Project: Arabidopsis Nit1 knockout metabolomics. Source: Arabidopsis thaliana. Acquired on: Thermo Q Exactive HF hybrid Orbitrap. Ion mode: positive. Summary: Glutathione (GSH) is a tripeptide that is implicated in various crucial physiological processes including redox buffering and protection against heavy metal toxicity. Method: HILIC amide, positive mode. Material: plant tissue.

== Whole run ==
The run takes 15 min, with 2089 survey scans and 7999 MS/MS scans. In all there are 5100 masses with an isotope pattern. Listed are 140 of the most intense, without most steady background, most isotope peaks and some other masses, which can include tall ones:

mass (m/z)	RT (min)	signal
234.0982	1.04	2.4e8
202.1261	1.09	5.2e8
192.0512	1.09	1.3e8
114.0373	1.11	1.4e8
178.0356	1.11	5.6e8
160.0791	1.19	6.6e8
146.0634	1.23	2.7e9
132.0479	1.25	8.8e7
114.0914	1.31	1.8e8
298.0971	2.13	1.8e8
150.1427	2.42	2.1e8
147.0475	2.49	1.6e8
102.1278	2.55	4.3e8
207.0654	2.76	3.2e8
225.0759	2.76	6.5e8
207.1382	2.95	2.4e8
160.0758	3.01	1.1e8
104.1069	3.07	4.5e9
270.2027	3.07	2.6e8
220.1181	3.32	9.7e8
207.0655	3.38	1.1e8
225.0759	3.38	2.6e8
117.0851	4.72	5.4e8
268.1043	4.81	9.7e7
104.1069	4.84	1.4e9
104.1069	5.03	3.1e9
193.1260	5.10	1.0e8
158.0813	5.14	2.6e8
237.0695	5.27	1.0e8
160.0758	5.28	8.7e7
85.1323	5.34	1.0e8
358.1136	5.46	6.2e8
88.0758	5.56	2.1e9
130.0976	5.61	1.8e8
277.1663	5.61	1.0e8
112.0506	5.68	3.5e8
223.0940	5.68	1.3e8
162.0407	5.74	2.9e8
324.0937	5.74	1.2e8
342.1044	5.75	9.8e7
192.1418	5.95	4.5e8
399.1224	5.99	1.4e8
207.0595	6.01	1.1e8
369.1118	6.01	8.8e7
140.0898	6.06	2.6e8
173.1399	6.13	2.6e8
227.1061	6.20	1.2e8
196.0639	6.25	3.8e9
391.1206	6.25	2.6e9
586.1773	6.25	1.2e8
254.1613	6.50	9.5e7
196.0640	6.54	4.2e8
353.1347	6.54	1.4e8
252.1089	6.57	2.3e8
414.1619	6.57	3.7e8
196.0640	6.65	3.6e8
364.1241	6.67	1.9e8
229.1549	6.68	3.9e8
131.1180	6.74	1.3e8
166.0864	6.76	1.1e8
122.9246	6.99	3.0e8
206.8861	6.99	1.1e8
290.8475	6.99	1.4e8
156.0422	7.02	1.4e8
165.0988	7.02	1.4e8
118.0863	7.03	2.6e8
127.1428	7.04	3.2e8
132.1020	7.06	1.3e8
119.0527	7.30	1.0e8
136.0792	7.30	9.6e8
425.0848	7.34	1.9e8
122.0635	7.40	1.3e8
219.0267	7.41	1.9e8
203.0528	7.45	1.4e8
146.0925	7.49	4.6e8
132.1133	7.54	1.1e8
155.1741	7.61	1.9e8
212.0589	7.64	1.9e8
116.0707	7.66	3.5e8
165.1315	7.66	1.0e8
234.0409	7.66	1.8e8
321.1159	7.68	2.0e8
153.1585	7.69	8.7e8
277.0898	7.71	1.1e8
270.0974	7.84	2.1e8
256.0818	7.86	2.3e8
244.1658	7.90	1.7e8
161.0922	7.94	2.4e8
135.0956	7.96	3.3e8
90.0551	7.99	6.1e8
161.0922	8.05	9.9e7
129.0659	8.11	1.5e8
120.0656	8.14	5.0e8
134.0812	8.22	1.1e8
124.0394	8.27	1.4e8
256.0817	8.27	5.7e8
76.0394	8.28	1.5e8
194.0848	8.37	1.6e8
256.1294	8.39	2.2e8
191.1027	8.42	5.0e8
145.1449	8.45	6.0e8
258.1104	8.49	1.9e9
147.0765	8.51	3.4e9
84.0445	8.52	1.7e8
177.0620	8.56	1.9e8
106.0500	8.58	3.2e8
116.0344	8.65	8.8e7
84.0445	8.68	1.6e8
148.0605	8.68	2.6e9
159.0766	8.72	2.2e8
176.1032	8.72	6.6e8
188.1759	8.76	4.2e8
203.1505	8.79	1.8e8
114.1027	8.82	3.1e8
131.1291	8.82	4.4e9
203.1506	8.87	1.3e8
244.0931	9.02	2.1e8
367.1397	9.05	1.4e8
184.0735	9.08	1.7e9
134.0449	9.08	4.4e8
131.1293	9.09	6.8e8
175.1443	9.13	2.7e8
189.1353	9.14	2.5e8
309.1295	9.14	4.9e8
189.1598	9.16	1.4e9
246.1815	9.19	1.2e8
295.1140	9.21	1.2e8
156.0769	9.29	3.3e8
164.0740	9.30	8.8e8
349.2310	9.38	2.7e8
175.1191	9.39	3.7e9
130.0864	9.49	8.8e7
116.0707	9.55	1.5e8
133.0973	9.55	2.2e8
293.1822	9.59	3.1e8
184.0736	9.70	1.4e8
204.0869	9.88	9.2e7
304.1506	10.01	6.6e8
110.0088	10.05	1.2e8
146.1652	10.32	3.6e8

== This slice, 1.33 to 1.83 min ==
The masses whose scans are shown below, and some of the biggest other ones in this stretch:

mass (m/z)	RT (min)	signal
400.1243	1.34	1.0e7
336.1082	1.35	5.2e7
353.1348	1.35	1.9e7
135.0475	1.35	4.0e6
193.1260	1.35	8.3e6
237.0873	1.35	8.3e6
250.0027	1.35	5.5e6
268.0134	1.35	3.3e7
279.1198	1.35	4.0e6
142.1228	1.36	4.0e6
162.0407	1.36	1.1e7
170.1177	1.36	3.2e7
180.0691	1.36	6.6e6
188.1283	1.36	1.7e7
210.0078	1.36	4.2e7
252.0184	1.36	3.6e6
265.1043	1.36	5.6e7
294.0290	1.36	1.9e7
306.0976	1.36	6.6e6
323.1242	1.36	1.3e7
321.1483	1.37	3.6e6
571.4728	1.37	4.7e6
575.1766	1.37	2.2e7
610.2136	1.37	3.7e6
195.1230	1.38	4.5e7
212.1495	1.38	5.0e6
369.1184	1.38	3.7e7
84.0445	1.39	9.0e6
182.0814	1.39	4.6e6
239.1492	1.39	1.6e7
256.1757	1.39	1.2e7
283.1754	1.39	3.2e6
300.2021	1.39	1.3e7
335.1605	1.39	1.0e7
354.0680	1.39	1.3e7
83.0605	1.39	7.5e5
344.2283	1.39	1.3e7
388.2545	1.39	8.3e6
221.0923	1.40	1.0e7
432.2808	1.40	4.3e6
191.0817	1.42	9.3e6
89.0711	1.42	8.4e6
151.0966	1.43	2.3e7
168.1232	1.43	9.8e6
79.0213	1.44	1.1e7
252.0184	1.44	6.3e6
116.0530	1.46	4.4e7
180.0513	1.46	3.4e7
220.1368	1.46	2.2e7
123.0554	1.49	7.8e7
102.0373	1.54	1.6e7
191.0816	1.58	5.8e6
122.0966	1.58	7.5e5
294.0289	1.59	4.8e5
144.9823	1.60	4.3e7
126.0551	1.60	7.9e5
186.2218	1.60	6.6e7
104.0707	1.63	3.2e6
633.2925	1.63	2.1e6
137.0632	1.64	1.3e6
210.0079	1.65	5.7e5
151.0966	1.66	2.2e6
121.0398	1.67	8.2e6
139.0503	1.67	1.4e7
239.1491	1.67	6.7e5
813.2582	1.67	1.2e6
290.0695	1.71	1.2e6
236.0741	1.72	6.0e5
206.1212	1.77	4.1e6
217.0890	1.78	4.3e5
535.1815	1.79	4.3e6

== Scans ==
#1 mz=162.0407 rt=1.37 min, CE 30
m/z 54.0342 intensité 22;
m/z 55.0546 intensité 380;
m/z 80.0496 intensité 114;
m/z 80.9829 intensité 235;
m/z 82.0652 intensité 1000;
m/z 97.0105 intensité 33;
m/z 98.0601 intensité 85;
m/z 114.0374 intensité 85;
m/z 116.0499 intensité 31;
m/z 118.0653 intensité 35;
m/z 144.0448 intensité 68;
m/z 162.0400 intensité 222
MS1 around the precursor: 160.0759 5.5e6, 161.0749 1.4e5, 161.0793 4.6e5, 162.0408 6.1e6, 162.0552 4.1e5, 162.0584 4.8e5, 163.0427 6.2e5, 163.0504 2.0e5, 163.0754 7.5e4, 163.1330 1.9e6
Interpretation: Ion formula C6H12NS2+; adduct and structure open. Confidence 0.93.
Annotated peaks: 55.0546 C4H7+ | 80.0496 C5H6N+ | 80.9829 CH5S2+ (C5H7N lost) | 82.0652 C5H8N+ (CH4S2 lost) | 114.0374 C5H8NS+ (CH4S lost) | 162.0400 C6H12NS2+ precursor

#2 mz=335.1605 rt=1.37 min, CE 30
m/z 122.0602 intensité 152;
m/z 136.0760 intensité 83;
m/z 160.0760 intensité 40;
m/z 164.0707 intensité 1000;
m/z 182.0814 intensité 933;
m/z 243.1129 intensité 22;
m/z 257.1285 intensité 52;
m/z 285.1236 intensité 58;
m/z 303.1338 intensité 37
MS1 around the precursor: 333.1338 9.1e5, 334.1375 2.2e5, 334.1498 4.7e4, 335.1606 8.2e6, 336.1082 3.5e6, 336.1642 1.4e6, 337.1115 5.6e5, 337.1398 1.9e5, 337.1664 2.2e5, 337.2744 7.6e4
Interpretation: Ion formula C17H23N2O5+; adduct and structure open. Confidence 0.97.
Annotated peaks: 122.0602 C7H8NO+ | 136.0760 C8H10NO+ | 164.0707 C9H10NO2+ | 182.0814 C9H12NO3+ | 257.1285 C15H17N2O2+ (C2H6O3 lost) | 285.1236 C16H17N2O3+
Ranked candidates for C17H22N2O5 [M+H]+: CC(=O)c1c(C)[nH]c(C(=O)N2CC3COCCC3(C(=O)O)C2)c1C 34% | something else 66%

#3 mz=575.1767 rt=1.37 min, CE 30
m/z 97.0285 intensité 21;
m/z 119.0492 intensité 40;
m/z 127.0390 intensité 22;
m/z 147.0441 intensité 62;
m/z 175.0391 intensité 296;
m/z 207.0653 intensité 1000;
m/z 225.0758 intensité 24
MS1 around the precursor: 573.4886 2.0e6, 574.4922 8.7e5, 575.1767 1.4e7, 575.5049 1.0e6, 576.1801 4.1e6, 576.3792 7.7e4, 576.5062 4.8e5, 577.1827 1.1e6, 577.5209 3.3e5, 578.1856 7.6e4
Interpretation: Ion formula C28H31O13+; adduct and structure open. Confidence 0.99.
Annotated peaks: 119.0492 C8H7O+ | 147.0441 C9H7O2+ | 175.0391 C10H7O3+ | 207.0653 C11H11O4+

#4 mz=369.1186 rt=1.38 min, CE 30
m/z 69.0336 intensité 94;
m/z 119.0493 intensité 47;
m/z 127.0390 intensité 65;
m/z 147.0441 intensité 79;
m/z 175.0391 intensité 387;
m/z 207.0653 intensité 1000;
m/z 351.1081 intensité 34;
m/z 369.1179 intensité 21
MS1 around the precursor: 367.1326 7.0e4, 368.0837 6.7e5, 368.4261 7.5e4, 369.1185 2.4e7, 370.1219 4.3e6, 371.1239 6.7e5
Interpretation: Ion formula C17H21O9+; adduct and structure open. Confidence 1.00. Likely class: Cinnamic acids and derivatives.
Annotated peaks: 69.0336 C4H5O+ | 119.0493 C8H7O+ | 127.0390 C6H7O3+ | 147.0441 C9H7O2+ | 175.0391 C10H7O3+ | 207.0653 C11H11O4+ | 369.1179 C17H21O9+ precursor

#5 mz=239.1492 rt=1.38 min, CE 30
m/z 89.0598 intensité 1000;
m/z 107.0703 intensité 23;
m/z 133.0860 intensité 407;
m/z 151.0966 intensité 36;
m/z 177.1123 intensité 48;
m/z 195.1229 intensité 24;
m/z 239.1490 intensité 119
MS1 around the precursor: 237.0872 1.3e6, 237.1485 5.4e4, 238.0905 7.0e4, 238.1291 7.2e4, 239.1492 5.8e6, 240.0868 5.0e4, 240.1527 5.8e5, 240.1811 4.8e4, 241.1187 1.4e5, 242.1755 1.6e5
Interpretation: Ion formula C10H23O6+; adduct and structure open. Confidence 1.00. Likely class: Organooxygen compounds.
Annotated peaks: 89.0598 C4H9O2+ | 133.0860 C6H13O3+ | 177.1123 C8H17O4+ (C2H6O2 lost) | 239.1490 C10H23O6+ precursor

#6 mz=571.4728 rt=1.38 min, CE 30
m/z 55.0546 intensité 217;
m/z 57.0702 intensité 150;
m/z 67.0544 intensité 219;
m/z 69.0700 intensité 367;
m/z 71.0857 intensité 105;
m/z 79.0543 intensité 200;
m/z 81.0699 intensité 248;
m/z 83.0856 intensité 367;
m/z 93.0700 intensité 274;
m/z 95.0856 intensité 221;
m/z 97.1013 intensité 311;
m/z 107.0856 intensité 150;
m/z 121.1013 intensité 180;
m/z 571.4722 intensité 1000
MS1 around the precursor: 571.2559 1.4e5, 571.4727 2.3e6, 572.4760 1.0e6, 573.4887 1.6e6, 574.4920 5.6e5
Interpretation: Ion formula C37H63O4+; adduct and structure open. Confidence 0.99. Likely class: Glycerolipids.
Annotated peaks: 55.0546 C4H7+ | 57.0702 C4H9+ | 67.0544 C5H7+ | 69.0700 C5H9+ | 71.0857 C5H11+ | 79.0543 C6H7+ | 81.0699 C6H9+ | 83.0856 C6H11+ | 93.0700 C7H9+ | 95.0856 C7H11+ | 97.1013 C7H13+ | 107.0856 C8H11+ | 121.1013 C9H13+ | 571.4722 C37H63O4+ precursor

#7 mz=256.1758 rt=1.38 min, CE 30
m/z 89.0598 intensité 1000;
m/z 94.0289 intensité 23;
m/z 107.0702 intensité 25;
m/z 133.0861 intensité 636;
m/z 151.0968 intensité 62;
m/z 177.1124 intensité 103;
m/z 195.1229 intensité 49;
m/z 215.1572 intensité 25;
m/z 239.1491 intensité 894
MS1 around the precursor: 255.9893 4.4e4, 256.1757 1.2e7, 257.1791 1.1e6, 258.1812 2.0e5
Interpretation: Best structure, with high confidence: pentaethylene glycol, OCCOCCOCCOCCOCCO (C10H22O6, [M+NH4]+). Confidence 0.91. Likely class: Organooxygen compounds.
Annotated peaks: 89.0598 C4H9O2+ | 133.0861 C6H13O3+ | 151.0968 C6H15O4+ | 177.1124 C8H17O4+ | 195.1229 C8H19O5+ (C2H7NO lost) | 239.1491 C10H23O6+ (NH3 lost)
Ranked candidates for C10H22O6 [M+NH4]+: pentaethylene glycol, OCCOCCOCCOCCOCCO 91% | something else 9%

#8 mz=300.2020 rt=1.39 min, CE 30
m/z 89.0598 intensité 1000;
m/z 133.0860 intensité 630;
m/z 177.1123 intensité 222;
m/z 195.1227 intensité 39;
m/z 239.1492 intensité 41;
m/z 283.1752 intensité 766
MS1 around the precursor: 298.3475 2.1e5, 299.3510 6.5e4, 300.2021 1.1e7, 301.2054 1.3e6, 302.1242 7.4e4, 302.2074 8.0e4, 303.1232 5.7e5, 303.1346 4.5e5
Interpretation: Best structure, with high confidence: Hexaethylene glycol, OCCOCCOCCOCCOCCOCCO (C12H26O7, [M+NH4]+). Confidence 0.95.
Annotated peaks: 89.0598 C4H9O2+ | 133.0860 C6H13O3+ | 239.1492 C10H23O6+ (C2H7NO lost) | 283.1752 C12H27O7+ (NH3 lost)
Ranked candidates for C12H26O7 [M+NH4]+: Hexaethylene glycol, OCCOCCOCCOCCOCCOCCO 95% | something else 5%

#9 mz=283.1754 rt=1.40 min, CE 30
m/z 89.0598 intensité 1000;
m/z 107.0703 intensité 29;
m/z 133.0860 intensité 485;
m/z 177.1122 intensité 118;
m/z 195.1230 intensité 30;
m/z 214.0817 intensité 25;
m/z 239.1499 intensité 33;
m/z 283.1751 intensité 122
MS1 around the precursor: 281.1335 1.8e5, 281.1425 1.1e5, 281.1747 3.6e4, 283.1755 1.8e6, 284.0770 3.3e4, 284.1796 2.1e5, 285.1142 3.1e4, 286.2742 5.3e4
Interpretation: Appears at about the same time as scan 8, and the two masses fit one molecule, C12H26O7, as [M+NH4]+ there and [M+H]+ here. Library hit: Hexaethylene glycol; C12H26O7; [M+H]+; C(CO)OCCOCCOCCOCCOCCO. Compound class: Organic oxygen compounds / Organooxygen compounds.
Annotated peaks: 89.0598 C4H9O2+ | 133.0860 C6H13O3+ | 177.1122 C8H17O4+ | 195.1230 C8H19O5+ (C4H8O2 lost) | 239.1499 C10H23O6+ (C2H4O lost) | 283.1751 C12H27O7+ precursor

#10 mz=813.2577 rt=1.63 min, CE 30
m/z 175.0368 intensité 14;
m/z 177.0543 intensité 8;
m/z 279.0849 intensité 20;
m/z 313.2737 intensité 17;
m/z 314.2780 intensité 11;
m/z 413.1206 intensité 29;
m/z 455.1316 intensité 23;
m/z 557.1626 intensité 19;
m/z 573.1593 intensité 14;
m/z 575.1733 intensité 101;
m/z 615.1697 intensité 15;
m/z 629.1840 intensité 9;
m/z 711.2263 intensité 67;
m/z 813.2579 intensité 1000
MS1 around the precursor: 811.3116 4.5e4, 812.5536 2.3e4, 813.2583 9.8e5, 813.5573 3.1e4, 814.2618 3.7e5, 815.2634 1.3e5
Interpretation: Ion C38H46NaO18+, likely [M+Na]+ of C38H46O18; structure open. This ion alone may not settle the call. Confidence 0.87.
Annotated peaks: 175.0368 C8H8NaO3+ | 177.0543 C10H9O3+ | 279.0849 C12H16NaO6+ | 313.2737 C19H37O3+ | 413.1206 C20H22NaO8+ | 455.1316 C22H24NaO9+ | 557.1626 C26H30NaO12+ | 575.1733 C26H32NaO13+ | 629.1840 C29H34NaO14+ | 711.2263 C34H40NaO15+ | 813.2579 C38H46NaO18+ precursor

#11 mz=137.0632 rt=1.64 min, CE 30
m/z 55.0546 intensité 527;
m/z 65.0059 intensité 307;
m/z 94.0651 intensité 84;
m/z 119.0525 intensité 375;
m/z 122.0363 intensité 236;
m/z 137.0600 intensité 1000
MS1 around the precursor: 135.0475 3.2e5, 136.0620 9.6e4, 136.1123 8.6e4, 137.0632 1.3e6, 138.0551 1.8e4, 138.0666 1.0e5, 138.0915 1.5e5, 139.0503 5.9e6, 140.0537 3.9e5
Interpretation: Losses from the precursor: H2O to 119.0525. Ranked ion formulas (unconfirmed): C5H13O2S+ 0.87. Top candidate: [M+H]+ of C5H12O2S. Assuming C5H13O2S+: fragment formulas: 119.0525 C5H11OS+, 65.0059 CH5OS+, 55.0546 C4H7+.

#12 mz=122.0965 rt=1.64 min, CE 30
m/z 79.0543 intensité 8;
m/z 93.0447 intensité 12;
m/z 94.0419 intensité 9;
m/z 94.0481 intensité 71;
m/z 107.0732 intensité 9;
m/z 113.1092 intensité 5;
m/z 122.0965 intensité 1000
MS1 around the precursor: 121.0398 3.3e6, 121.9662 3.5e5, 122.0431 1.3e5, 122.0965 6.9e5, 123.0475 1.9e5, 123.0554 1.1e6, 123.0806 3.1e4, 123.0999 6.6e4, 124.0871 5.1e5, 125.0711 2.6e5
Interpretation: Ion C8H12N+, likely [M+H]+ of C8H11N; structure open.

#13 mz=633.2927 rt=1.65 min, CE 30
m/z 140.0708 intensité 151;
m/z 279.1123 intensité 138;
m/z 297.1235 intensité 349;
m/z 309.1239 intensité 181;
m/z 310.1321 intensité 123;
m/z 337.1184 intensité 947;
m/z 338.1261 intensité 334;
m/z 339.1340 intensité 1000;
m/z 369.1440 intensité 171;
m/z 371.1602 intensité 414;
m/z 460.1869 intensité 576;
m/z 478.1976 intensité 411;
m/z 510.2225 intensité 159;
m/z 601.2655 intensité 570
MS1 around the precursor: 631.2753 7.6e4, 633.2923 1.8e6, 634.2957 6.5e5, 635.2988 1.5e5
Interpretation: [M+H]+ of C34H40N4O8; best candidate, uncertain: C=CC1=C(C)C(Cc2[nH]c(C3c4[nH]c(CC5NC(=O)C(C)=C5CCO)c(C)c4C(=O)C3C(=O)OC)c(CCC(=O)O)c2C)NC1=O. Confidence 0.67. Likely class: Tetrapyrroles and derivatives.
Annotated peaks: 140.0708 C7H10NO2+ | 279.1123 C17H15N2O2+ | 297.1235 C17H17N2O3+ | 309.1239 C18H17N2O3+ | 310.1321 C18H18N2O3+• | 337.1184 C19H17N2O4+ | 338.1261 C19H18N2O4+• | 339.1340 C19H19N2O4+ | 369.1440 C20H21N2O5+ | 371.1602 C20H23N2O5+ | 460.1869 C26H26N3O5+ | 478.1976 C26H28N3O6+ | 510.2225 C27H32N3O7+ | 601.2655 C33H37N4O7+ (CH4O lost)
Ranked candidates for C34H40N4O8 [M+H]+: C=CC1=C(C)C(Cc2[nH]c(C3c4[nH]c(CC5NC(=O)C(C)=C5CCO)c(C)c4C(=O)C3C(=O)OC)c(CCC(=O)O)c2C)NC1=O 67% | something else 33%

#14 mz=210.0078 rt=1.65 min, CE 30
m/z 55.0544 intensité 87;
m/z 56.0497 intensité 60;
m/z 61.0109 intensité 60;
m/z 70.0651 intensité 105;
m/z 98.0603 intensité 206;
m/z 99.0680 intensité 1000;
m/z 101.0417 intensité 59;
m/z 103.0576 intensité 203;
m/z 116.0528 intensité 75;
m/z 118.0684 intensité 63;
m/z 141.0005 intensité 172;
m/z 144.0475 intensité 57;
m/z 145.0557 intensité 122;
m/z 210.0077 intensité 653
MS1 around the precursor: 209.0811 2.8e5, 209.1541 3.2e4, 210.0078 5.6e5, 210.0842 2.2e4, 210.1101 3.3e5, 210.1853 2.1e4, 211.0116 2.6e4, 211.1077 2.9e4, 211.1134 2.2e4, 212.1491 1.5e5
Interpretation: By mass alone: 70.0651 C4H8N+, 56.0497 C3H6N+, 55.0544 C4H7+.

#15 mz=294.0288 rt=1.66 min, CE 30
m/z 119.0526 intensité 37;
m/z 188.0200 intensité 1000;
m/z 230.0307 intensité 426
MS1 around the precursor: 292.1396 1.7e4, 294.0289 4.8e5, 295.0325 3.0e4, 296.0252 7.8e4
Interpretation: Ion formula probably C10H16NO3S3+. Confidence 0.57.
Annotated peaks: 188.0200 C7H10NOS2+ | 230.0307 C9H12NO2S2+ (CH4OS lost)

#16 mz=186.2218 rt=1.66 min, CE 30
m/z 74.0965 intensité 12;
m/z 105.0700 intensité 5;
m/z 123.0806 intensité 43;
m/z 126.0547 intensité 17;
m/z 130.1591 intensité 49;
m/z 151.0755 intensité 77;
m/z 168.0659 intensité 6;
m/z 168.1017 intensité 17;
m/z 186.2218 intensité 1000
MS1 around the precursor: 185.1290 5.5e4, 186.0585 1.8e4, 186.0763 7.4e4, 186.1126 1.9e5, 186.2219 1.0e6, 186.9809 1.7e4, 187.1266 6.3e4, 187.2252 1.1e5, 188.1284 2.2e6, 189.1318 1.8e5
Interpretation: Ion formula C12H28N+; adduct and structure open.

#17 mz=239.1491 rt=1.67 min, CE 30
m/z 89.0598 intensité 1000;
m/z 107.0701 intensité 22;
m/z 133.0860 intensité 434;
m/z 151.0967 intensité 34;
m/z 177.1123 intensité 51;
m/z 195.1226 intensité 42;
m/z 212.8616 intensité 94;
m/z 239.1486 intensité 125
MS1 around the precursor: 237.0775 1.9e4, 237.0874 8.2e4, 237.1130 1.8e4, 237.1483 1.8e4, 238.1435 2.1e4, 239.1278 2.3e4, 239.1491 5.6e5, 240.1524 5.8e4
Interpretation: Likely pentaethylene glycol, OCCOCCOCCOCCOCCO (C10H22O6, [M+H]+). Confidence 0.90.
Annotated peaks: 89.0598 C4H9O2+ | 133.0860 C6H13O3+ | 177.1123 C8H17O4+ (C2H6O2 lost) | 195.1226 C8H19O5+ (C2H4O lost) | 239.1486 C10H23O6+ precursor
Ranked candidates for C10H22O6 [M+H]+: pentaethylene glycol, OCCOCCOCCOCCOCCO 90% | something else 10%

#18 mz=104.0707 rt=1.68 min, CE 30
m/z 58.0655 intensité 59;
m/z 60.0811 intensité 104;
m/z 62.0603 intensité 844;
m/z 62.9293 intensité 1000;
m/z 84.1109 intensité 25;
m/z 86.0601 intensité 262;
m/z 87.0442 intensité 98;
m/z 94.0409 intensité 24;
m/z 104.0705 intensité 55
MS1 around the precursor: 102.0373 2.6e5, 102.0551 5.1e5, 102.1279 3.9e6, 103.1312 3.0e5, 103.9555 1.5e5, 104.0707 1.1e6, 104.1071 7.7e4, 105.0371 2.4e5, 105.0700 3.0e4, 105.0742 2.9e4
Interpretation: Ion formula C4H10NO2+; adduct and structure open. Confidence 1.00.
Annotated peaks: 58.0655 C3H8N+ (CH2O2 lost) | 60.0811 C3H10N+ (CO2 lost) | 62.0603 C2H8NO+ (C2H2O lost) | 86.0601 C4H8NO+ (H2O lost) | 87.0442 C4H7O2+ (NH3 lost) | 104.0705 C4H10NO2+ precursor

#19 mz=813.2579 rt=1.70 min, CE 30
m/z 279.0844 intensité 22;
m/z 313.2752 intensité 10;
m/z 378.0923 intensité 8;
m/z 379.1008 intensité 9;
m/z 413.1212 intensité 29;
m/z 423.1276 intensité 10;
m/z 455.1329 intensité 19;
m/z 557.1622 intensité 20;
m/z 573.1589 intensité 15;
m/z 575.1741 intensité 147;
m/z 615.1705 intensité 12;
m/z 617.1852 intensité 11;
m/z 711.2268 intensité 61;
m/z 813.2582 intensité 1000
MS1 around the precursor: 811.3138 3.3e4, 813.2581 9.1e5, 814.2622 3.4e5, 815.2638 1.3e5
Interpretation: Ion C38H46NaO18+, likely [M+Na]+ of C38H46O18; structure open. This ion alone may not settle the call. Confidence 0.87.
Annotated peaks: 279.0844 C12H16NaO6+ | 379.1008 C16H20NaO9+ | 413.1212 C20H22NaO8+ | 423.1276 C18H24NaO10+ | 557.1622 C26H30NaO12+ | 573.1589 C26H30NaO13+ | 575.1741 C26H32NaO13+ | 711.2268 C34H40NaO15+ | 813.2582 C38H46NaO18+ precursor

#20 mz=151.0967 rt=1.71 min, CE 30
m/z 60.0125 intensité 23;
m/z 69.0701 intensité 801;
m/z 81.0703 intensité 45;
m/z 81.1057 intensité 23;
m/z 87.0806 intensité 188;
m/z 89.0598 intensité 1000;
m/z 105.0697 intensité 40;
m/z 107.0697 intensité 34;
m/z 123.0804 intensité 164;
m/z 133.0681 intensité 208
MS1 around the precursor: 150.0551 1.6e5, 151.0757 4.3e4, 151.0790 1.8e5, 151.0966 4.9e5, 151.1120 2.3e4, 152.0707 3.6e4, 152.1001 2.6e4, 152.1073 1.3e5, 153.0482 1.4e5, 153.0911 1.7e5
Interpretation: [M+H]+ of C6H14O4; best candidate, uncertain: Triethylene glycol, OCCOCCOCCO. Confidence 0.56. Likely class: Organooxygen compounds.
Annotated peaks: 69.0701 C5H9+ | 87.0806 C5H11O+ (CH2O2 + H2O lost) | 89.0598 C4H9O2+ (C2H6O2 lost)
Ranked candidates for C6H14O4 [M+H]+: Triethylene glycol, OCCOCCOCCO 56% | 1-[1-(1-hydroxyethoxy)ethoxy]ethanol, CC(O)OC(C)OC(C)O 4% | 1-[1-(2-hydroxyethoxy)ethoxy]ethanol, CC(O)OC(C)OCCO 3% | something else 37%

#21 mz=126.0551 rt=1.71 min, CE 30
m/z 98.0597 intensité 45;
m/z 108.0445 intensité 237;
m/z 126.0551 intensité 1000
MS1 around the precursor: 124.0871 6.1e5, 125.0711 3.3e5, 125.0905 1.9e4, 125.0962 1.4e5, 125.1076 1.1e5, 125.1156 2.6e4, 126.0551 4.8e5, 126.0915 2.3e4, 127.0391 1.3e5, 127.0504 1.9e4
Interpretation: Ion C6H8NO2+, likely [M+H]+ of C6H7NO2; structure open. Confidence 0.82.
Annotated peaks: 98.0597 C5H8NO+ (CO lost) | 108.0445 C6H6NO+ (H2O lost) | 126.0551 C6H8NO2+ precursor

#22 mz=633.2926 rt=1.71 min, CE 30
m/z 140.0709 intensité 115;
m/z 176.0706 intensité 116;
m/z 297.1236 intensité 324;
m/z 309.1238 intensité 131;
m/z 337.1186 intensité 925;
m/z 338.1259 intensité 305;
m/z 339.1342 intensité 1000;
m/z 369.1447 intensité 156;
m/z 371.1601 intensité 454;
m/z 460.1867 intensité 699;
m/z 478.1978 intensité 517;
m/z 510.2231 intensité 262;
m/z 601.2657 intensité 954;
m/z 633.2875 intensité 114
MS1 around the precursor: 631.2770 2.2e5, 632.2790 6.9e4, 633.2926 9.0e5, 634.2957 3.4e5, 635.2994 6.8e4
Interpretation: [M+H]+ of C34H40N4O8; best candidate, uncertain: C=CC1=C(C)C(Cc2[nH]c(C3c4[nH]c(CC5NC(=O)C(C)=C5CCO)c(C)c4C(=O)C3C(=O)OC)c(CCC(=O)O)c2C)NC1=O. Confidence 0.67. Likely class: Tetrapyrroles and derivatives.
Annotated peaks: 140.0709 C7H10NO2+ | 176.0706 C10H10NO2+ | 297.1236 C17H17N2O3+ | 309.1238 C18H17N2O3+ | 337.1186 C19H17N2O4+ | 338.1259 C19H18N2O4+• | 339.1342 C19H19N2O4+ | 369.1447 C20H21N2O5+ | 371.1601 C20H23N2O5+ | 460.1867 C26H26N3O5+ | 478.1978 C26H28N3O6+ | 510.2231 C27H32N3O7+ | 601.2657 C33H37N4O7+ (CH4O lost) | 633.2875 C34H41N4O8+ precursor
Ranked candidates for C34H40N4O8 [M+H]+: C=CC1=C(C)C(Cc2[nH]c(C3c4[nH]c(CC5NC(=O)C(C)=C5CCO)c(C)c4C(=O)C3C(=O)OC)c(CCC(=O)O)c2C)NC1=O 67% | something else 33%

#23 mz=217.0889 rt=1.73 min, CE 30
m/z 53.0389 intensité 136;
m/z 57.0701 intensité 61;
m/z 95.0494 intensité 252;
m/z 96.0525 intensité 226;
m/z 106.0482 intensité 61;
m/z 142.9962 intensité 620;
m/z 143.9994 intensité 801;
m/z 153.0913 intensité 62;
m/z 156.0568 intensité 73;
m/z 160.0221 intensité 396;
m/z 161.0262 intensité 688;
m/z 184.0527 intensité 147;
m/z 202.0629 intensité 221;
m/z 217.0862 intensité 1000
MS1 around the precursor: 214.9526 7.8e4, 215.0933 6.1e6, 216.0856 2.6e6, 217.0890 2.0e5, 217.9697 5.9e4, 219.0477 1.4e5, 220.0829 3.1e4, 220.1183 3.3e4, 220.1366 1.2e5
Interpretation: Reads as magnesium adduct ion (MgC4H16N3O4Na+). Confidence 0.55.

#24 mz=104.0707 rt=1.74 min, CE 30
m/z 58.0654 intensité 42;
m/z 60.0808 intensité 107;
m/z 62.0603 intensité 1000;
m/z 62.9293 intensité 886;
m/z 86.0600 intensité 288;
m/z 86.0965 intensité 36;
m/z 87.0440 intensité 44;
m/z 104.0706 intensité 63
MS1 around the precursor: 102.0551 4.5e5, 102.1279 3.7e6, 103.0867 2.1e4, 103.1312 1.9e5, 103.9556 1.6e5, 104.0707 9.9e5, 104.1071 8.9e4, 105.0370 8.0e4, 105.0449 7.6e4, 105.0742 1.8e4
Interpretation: Likely N-(2-Hydroxyethyl)acetamide, CC(=O)NCCO (C4H9NO2, [M+H]+). Confidence 0.79.
Annotated peaks: 58.0654 C3H8N+ (CH2O2 lost) | 60.0808 C3H10N+ (CO2 lost) | 62.0603 C2H8NO+ (C2H2O lost) | 86.0600 C4H8NO+ (H2O lost) | 87.0440 C4H7O2+ (NH3 lost) | 104.0706 C4H10NO2+ precursor
Ranked candidates for C4H9NO2 [M+H]+: N-(2-Hydroxyethyl)acetamide, CC(=O)NCCO 79% | 2-aminoethyl Acetate, CC(=O)OCCN 4% | something else 17%

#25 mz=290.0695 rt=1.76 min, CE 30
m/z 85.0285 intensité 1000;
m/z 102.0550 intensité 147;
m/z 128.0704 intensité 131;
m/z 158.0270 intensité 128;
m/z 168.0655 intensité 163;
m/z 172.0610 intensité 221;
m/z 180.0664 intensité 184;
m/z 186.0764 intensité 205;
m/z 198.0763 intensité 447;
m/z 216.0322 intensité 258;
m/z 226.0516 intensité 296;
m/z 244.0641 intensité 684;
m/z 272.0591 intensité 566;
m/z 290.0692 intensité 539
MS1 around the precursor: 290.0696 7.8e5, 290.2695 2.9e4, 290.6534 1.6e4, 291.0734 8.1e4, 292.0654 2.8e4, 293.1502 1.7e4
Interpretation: Ion C11H16NO6S+, likely [M+H]+ of C11H15NO6S; structure open. Confidence 0.88.
Annotated peaks: 85.0285 C4H5O2+ | 102.0550 C4H8NO2+ | 128.0704 C6H10NO2+ | 158.0270 C6H8NO2S+ | 168.0655 C8H10NO3+ | 172.0610 C7H10NO4+ | 180.0664 C9H10NO3+ | 186.0764 C8H12NO4+ | 198.0763 C9H12NO4+ (C2H4O2S lost) | 216.0322 C8H10NO4S+ (C3H6O2 lost) | 244.0641 C10H14NO4S+ (CH2O2 lost) | 272.0591 C11H14NO5S+ (H2O lost) | 290.0692 C11H16NO6S+ precursor

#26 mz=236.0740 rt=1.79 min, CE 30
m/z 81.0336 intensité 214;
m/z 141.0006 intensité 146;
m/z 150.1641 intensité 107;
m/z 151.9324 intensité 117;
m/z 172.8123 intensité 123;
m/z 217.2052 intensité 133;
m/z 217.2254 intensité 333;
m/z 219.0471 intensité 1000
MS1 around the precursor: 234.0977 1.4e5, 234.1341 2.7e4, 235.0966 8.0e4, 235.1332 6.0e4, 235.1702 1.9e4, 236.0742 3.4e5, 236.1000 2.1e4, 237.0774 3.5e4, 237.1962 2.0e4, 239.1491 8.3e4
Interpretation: Ion formula probably C12H14NO2S+. Confidence 0.66.
Annotated peaks: 81.0336 C5H5O+ | 141.0006 C6H5O2S+ (C6H9N lost) | 219.0471 C12H11O2S+ (NH3 lost)

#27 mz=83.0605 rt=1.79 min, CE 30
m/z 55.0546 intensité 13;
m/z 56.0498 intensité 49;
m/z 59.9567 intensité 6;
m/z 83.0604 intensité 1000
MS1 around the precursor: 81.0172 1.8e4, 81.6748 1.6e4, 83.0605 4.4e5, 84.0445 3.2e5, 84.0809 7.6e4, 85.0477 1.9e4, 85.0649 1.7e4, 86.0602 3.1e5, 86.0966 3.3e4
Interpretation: Ion C4H7N2+, likely [M+H]+ of C4H6N2; structure open. This scan alone may not settle the call. Confidence 0.86.
Annotated peaks: 56.0498 C3H6N+ (HCN lost) | 83.0604 C4H7N2+ precursor
Ranked candidates for C4H6N2 [M+H]+: Fomepizole, Cc1cn[nH]c1 31% | 4-methylimidazole, Cc1cnc[nH]1 5% | N-methylpyrazole, Cn1cccn1 3% | 5-methyl-1H-pyrazole, Cc1ccn[nH]1 3% | 1-Methylimidazole, Cn1ccnc1 3% | something else 55%

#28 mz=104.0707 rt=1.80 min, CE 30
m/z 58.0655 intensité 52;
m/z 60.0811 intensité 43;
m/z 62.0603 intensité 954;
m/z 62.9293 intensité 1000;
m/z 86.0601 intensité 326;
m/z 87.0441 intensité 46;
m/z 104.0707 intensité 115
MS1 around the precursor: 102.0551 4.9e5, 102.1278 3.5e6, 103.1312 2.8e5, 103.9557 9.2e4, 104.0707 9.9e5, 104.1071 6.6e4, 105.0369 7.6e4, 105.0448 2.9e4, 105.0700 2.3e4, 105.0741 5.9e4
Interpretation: Ion formula C4H10NO2+; adduct and structure open. Confidence 1.00.
Annotated peaks: 58.0655 C3H8N+ (CH2O2 lost) | 60.0811 C3H10N+ (CO2 lost) | 62.0603 C2H8NO+ (C2H2O lost) | 86.0601 C4H8NO+ (H2O lost) | 87.0441 C4H7O2+ (NH3 lost) | 104.0707 C4H10NO2+ precursor

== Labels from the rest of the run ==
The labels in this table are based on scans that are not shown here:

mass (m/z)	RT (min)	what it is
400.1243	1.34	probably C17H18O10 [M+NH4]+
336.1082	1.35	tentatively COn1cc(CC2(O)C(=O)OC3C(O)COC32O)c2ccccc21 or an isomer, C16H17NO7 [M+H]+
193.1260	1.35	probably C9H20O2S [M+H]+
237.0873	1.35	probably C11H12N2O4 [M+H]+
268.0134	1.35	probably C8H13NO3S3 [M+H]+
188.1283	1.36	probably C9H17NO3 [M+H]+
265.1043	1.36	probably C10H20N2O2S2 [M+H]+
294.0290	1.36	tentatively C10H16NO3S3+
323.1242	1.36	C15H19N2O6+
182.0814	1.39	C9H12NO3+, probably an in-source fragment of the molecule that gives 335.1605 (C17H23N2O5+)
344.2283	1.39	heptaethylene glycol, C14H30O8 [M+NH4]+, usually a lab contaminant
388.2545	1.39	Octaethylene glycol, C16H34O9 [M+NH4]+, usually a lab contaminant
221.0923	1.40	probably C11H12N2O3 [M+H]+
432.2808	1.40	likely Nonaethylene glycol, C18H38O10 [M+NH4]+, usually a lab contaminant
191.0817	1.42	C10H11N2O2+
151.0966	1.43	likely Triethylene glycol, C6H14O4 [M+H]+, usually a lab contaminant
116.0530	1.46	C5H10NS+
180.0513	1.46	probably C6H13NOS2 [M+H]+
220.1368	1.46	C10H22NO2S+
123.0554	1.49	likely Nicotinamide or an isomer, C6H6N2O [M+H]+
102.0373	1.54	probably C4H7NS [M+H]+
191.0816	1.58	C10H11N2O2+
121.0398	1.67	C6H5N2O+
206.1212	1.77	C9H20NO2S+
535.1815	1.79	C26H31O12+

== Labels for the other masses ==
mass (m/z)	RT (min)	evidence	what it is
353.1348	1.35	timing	probably [M+NH4]+ of the molecule that gives 336.1082 (tentatively COn1cc(CC2(O)C(=O)OC3C(O)COC32O)c2ccccc21 or an isomer)
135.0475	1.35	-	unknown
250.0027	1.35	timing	probably [M+H-H2O]+ of the molecule that gives 268.0134 (C8H13NO3S3)
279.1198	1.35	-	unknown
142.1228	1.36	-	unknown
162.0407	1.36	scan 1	C6H12NS2+
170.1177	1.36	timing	probably [M+H-H2O]+ of the molecule that gives 188.1283 (C9H17NO3)
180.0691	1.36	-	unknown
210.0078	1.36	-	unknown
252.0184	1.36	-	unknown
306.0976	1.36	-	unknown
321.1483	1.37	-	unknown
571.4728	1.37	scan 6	C37H63O4+
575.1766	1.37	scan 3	C28H31O13+
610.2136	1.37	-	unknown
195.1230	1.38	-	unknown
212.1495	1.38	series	likely an ethoxylated polymer, one of a series 44.026 Da apart in neutral mass
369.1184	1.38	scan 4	C17H21O9+
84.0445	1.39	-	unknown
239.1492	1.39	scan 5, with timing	probably [M+H]+ of the molecule that gives 256.1757 (pentaethylene glycol), usually a lab contaminant
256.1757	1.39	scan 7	pentaethylene glycol, C10H22O6 [M+NH4]+, usually a lab contaminant
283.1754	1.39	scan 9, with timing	probably [M+H]+ of the molecule that gives 300.2021 (Hexaethylene glycol), usually a lab contaminant
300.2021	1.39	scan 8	Hexaethylene glycol, C12H26O7 [M+NH4]+, usually a lab contaminant
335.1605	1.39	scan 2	C17H23N2O5+
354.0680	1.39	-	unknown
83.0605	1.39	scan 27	probably C4H6N2 [M+H]+
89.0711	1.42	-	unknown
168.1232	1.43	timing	probably [M+NH4]+ of the molecule that gives 151.0966 (likely Triethylene glycol), usually a lab contaminant
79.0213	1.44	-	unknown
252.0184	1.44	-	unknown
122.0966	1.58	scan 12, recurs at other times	probably C8H11N [M+H]+ (perhaps background, or a peak's tail)
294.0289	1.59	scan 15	tentatively C10H16NO3S3+
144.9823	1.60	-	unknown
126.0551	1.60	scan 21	probably C6H7NO2 [M+H]+
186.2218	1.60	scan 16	probably C12H28N+
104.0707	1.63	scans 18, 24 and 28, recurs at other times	likely N-(2-Hydroxyethyl)acetamide, C4H9NO2 [M+H]+ (perhaps background, or a peak's tail)
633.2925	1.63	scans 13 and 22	tentatively C=CC1=C(C)C(Cc2[nH]c(C3c4[nH]c(CC5NC(=O)C(C)=C5CCO)c(C)c4C(=O)C3C(=O)OC)c(CCC(=O)O)c2C)NC1=O, C34H40N4O8 [M+H]+
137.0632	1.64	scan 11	unknown
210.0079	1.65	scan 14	unknown
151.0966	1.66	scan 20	tentatively Triethylene glycol, C6H14O4 [M+H]+, usually a lab contaminant
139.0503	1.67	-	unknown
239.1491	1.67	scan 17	likely pentaethylene glycol, C10H22O6 [M+H]+, usually a lab contaminant
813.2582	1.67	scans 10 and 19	probably C38H46O18 [M+Na]+
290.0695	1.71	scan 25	probably C11H15NO6S [M+H]+
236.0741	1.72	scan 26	tentatively C12H14NO2S+
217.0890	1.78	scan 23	probably a magnesium adduct ion

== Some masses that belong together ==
- At 1.35 min, 2 masses probably come from one molecule, tentatively COn1cc(CC2(O)C(=O)OC3C(O)COC32O)c2ccccc21 or an isomer (C16H17NO7): 336.1082 [M+H]+ and 353.1348 [M+NH4]+.
- At 1.35 min, 2 masses probably come from one molecule, C8H13NO3S3: 268.0134 [M+H]+ and 250.0027 [M+H-H2O]+.
- At 1.36 min, 2 masses probably come from one molecule, C9H17NO3: 188.1283 [M+H]+ and 170.1177 [M+H-H2O]+.
- At 1.39 min, 2 masses probably come from one molecule, Hexaethylene glycol (C12H26O7), usually a lab contaminant: 300.2021 [M+NH4]+ and 283.1754 [M+H]+.
- At 1.39 min, 2 masses probably come from one molecule, pentaethylene glycol (C10H22O6), usually a lab contaminant: 256.1757 [M+NH4]+ and 239.1492 [M+H]+.
- At 1.43 min, 2 masses probably come from one molecule, likely Triethylene glycol (C6H14O4), usually a lab contaminant: 151.0966 [M+H]+ and 168.1232 [M+NH4]+.